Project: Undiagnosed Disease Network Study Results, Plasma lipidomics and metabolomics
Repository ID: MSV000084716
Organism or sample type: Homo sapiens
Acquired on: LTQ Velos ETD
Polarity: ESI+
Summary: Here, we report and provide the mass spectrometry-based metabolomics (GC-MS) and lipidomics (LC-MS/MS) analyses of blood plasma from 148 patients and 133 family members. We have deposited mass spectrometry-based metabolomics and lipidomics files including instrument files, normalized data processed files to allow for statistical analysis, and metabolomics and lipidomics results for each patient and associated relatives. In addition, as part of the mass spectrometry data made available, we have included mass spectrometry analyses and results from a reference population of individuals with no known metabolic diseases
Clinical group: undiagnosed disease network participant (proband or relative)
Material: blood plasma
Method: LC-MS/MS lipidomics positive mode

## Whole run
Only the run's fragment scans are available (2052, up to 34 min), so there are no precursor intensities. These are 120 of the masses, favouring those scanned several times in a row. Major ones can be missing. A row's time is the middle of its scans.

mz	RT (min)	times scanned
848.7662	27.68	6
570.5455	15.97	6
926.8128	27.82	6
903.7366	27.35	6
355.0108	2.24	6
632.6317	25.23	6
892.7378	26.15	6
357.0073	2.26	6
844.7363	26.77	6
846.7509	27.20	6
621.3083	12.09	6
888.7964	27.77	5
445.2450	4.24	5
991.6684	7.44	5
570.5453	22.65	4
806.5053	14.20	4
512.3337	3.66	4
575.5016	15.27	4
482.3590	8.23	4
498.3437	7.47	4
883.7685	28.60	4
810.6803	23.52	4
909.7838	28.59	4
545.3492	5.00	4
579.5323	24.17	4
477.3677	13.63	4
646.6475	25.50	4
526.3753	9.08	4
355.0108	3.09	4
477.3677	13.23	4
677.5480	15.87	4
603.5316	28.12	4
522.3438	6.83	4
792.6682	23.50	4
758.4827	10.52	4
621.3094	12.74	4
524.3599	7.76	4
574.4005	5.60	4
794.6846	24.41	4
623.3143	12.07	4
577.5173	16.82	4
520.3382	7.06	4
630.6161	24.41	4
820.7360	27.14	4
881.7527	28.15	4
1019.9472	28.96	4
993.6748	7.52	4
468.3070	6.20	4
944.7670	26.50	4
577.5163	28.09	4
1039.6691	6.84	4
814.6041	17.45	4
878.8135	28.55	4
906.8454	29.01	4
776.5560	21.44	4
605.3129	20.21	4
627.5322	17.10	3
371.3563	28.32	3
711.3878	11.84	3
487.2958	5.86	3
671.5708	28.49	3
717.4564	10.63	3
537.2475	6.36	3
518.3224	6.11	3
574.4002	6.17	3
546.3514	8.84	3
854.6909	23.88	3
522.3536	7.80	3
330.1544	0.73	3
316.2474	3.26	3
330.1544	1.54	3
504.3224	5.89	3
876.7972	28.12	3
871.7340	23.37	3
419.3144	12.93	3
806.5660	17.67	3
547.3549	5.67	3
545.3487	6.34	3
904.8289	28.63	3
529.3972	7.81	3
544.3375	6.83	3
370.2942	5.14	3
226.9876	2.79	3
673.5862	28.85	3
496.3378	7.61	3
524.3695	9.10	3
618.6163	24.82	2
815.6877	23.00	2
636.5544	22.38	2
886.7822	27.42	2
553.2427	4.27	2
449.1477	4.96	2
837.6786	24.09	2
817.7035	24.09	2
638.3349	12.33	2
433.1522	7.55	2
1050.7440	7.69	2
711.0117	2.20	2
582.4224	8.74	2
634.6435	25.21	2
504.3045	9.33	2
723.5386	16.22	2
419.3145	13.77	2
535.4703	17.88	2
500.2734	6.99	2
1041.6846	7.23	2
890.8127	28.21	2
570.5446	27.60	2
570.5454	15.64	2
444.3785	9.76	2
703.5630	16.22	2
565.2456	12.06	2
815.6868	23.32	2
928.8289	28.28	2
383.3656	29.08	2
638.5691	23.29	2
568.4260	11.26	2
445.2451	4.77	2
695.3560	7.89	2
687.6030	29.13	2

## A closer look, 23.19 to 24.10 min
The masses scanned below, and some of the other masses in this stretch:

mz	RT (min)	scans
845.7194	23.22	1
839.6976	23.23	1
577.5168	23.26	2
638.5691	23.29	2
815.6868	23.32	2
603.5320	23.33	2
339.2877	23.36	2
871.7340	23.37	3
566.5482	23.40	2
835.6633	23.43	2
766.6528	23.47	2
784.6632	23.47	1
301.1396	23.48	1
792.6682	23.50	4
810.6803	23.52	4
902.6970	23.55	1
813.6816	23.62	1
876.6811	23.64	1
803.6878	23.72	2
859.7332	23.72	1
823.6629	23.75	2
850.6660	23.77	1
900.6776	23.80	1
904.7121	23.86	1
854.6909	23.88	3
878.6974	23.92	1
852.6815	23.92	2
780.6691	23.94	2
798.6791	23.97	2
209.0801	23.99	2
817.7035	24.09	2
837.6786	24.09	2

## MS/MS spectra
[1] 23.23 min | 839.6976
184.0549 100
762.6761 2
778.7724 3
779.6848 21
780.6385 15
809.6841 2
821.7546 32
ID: Ion formula probably C49H96N2O6P+. A better scan would help confirm this. Some main peaks are unassigned, so the spectrum may be mixed.

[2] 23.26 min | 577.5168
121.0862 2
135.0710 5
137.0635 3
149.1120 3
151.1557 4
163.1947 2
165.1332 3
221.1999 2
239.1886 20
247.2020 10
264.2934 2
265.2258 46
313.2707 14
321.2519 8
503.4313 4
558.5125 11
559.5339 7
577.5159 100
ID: Ion formula C37H69O4+; adduct and structure open. A better scan would help confirm this.

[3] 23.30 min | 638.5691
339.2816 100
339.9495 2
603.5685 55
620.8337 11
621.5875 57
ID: Ion formula C39H76NO5+; adduct and structure open. A better scan would help confirm this. Some main peaks are unassigned, so the spectrum may be mixed.

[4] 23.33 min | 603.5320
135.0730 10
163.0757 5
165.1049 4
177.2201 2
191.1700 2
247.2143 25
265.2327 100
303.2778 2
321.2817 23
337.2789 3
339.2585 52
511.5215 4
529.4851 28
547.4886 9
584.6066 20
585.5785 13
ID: Ion formula probably C39H71O4+. Some main peaks are unassigned, so the spectrum may be mixed.

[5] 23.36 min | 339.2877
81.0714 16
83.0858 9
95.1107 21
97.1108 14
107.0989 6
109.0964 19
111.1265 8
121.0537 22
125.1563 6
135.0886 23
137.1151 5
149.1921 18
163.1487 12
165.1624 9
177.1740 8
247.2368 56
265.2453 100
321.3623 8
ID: Ion formula C21H39O3+; adduct and structure open. A better scan would help confirm this. Some main peaks are unassigned, so the spectrum may be mixed.

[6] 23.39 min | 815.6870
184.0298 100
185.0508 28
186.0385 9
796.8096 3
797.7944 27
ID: Tentatively the lipid SM 42:2;O2 (C47H93N2O6P, [M+H]+). What was isolated is the M+2 isotope of that ion. (p = 0.57)

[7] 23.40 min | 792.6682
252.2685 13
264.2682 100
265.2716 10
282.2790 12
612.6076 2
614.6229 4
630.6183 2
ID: Probably HexCer 42:2;O2, C48H91NO8, as [M+H-H2O]+. (p = 0.82).
Assigned peaks: 614.6229 = C42H80NO+; 282.2790 = C18H36NO+; 264.2682 = C18H34N+; 252.2685 = C17H34N+

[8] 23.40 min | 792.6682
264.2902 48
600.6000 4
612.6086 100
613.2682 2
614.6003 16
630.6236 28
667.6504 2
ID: Probably HexCer 42:2;O2, C48H91NO8, as [M+H-H2O]+. A better scan would help confirm this. (p = 0.79).
Assigned peaks: 614.6003 = C42H78O2+•; 612.6086 = C42H78NO+

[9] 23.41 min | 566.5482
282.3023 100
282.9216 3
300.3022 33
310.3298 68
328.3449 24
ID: Ion formula probably C36H72NO3+. A better scan would help confirm this. Some main peaks are unassigned, so the spectrum may be mixed.

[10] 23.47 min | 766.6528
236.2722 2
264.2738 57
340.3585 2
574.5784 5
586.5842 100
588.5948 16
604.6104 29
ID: Ion formula C46H88NO7+; adduct and structure open. A better scan would help confirm this.

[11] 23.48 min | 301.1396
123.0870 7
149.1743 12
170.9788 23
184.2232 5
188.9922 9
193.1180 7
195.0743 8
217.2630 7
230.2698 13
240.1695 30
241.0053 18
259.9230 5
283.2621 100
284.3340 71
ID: Ion formula C16H22NaO4+; adduct and structure open. This ion alone may not settle the call.

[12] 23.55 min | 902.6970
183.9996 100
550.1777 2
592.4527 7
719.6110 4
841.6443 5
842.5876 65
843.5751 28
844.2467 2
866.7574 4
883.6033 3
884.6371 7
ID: Probably PC O-46:7, C54H96NO7P, as [M+H]+. A better scan would help confirm this. (p = 0.75).
Assigned peaks: 841.6443 = C52H90O6P+; 183.9996 = C3H7NO6P+

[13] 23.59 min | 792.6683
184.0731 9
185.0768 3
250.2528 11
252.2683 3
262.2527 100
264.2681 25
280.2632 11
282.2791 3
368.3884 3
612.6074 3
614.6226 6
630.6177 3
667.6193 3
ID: Tentatively the lipid HexCer 42:2;O2 (C48H91NO8, [M+H-H2O]+). (p = 0.61).
Assigned peaks: 614.6226 = C42H80NO+; 280.2632 = C18H34NO+; 264.2681 = C18H34N+; 262.2527 = C18H32N+; 250.2528 = C17H32N+

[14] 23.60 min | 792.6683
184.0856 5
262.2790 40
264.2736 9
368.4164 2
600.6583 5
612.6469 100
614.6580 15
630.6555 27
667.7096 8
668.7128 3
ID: Ion formula C48H90NO7+; adduct and structure open. A better scan would help confirm this.

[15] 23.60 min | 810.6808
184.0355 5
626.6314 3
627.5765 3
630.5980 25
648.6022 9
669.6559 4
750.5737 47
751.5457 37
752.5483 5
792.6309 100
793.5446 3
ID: Ion formula probably C48H92NO8+. A better scan would help confirm this. Some main peaks are unassigned, so the spectrum may be mixed.

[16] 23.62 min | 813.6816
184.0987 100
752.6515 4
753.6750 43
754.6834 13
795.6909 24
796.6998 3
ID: Probably SM 42:2;O2, C47H93N2O6P, as [M+H]+. A better scan would help confirm this. (p = 0.75).
Assigned peaks: 754.6834 = C46H93NO4P+; 184.0987 = C12H12N2+•

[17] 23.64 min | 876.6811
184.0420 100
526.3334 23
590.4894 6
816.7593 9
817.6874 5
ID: Ion formula probably C52H95NO7P+. A better scan would help confirm this.

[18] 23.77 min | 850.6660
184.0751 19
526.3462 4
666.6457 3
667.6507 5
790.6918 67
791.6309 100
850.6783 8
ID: Probably PC O-42:5, C50H92NO7P, as [M+H]+. A better scan would help confirm this. (p = 0.85).
Assigned peaks: 791.6309 = C48H88O6P+; 184.0751 = C12H10NO+

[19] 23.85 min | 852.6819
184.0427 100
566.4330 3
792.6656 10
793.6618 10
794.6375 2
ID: Ion formula probably C50H95NO7P+. A better scan would help confirm this. (p = 0.79)

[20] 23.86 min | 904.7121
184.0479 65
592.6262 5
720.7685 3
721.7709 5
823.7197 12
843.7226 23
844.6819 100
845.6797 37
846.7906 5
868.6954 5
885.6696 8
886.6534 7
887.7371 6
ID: Ion formula probably C54H99NO7P+. A better scan would help confirm this.

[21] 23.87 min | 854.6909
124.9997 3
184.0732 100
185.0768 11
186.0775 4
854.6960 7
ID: Probably PC O-42:4, C50H94NO7P, as [M+H]+. What was isolated is the M+2 isotope of that ion. (p = 0.72)

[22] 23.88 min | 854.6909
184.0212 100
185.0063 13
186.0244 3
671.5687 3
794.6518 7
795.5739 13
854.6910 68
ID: Ion formula probably C50H95NO7P+. What was isolated is the M+2 isotope of that ion.

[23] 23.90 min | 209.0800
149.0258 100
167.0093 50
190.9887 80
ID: Ion formula probably C11H13O4+. Some main peaks are unassigned, so the spectrum may be mixed.

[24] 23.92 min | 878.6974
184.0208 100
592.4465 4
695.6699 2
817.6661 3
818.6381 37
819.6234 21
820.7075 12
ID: Ion formula probably C52H97NO7P+. Some main peaks are unassigned, so the spectrum may be mixed.

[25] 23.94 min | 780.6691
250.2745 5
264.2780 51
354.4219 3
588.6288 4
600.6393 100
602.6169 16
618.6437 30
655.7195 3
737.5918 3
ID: Ion formula probably C47H90NO7+. A better scan would help confirm this.

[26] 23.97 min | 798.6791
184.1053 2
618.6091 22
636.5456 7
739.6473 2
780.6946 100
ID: Ion formula C47H92NO8+; adduct and structure open. A better scan would help confirm this. Some main peaks are unassigned, so the spectrum may be mixed.

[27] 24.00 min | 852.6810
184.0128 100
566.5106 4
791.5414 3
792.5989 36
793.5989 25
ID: Ion formula probably C50H95NO7P+. A better scan would help confirm this. (p = 0.74).
Assigned peaks: 792.5989 = C47H85O7P+•

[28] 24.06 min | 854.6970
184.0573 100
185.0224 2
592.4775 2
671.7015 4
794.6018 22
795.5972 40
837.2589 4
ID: Ion formula probably C50H97NO7P+. A better scan would help confirm this.

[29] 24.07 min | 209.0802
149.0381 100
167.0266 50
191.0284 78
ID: Reads as siloxane background ion. A better scan would help confirm this. (p = 0.93)

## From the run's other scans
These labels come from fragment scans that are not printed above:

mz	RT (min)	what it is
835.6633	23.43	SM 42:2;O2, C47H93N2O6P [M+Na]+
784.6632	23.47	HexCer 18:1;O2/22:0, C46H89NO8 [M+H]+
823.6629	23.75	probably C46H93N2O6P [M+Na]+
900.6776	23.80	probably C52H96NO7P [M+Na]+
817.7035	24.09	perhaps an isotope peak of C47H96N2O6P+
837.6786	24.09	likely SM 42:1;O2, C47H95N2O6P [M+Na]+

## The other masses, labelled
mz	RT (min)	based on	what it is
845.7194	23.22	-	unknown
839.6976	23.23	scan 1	tentatively C49H96N2O6P+ (the spectrum may be mixed)
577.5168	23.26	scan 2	probably C37H69O4+
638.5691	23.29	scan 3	probably C39H76NO5+ (the spectrum may be mixed)
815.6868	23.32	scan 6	perhaps an isotope peak of C47H94N2O6P+
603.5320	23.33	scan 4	tentatively C39H71O4+ (the spectrum may be mixed)
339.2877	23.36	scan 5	probably C21H39O3+ (the spectrum may be mixed)
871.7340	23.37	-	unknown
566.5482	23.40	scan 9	tentatively C36H72NO3+ (the spectrum may be mixed)
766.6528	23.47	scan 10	probably C46H88NO7+
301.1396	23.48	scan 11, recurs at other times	probably C16H22NaO4+ (perhaps background, or a peak's tail)
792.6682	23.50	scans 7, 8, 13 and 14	likely HexCer 42:2;O2, C48H91NO8 [M+H-H2O]+
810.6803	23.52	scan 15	tentatively C48H92NO8+ (the spectrum may be mixed)
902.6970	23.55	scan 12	likely PC O-46:7, C54H96NO7P [M+H]+
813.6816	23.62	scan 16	likely SM 42:2;O2, C47H93N2O6P [M+H]+
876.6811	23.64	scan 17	tentatively C52H95NO7P+
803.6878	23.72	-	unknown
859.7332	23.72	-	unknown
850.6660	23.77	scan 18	likely PC O-42:5, C50H92NO7P [M+H]+
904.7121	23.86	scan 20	tentatively C54H99NO7P+
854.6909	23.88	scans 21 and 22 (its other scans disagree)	perhaps an isotope peak of C50H95NO7P+
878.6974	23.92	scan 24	tentatively C52H97NO7P+ (the spectrum may be mixed)
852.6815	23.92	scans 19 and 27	tentatively C50H95NO7P+
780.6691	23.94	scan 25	tentatively C47H90NO7+
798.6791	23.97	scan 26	probably C47H92NO8+ (the spectrum may be mixed)
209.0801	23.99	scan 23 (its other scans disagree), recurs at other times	tentatively C11H13O4+ (the spectrum may be mixed) (perhaps background, or a peak's tail)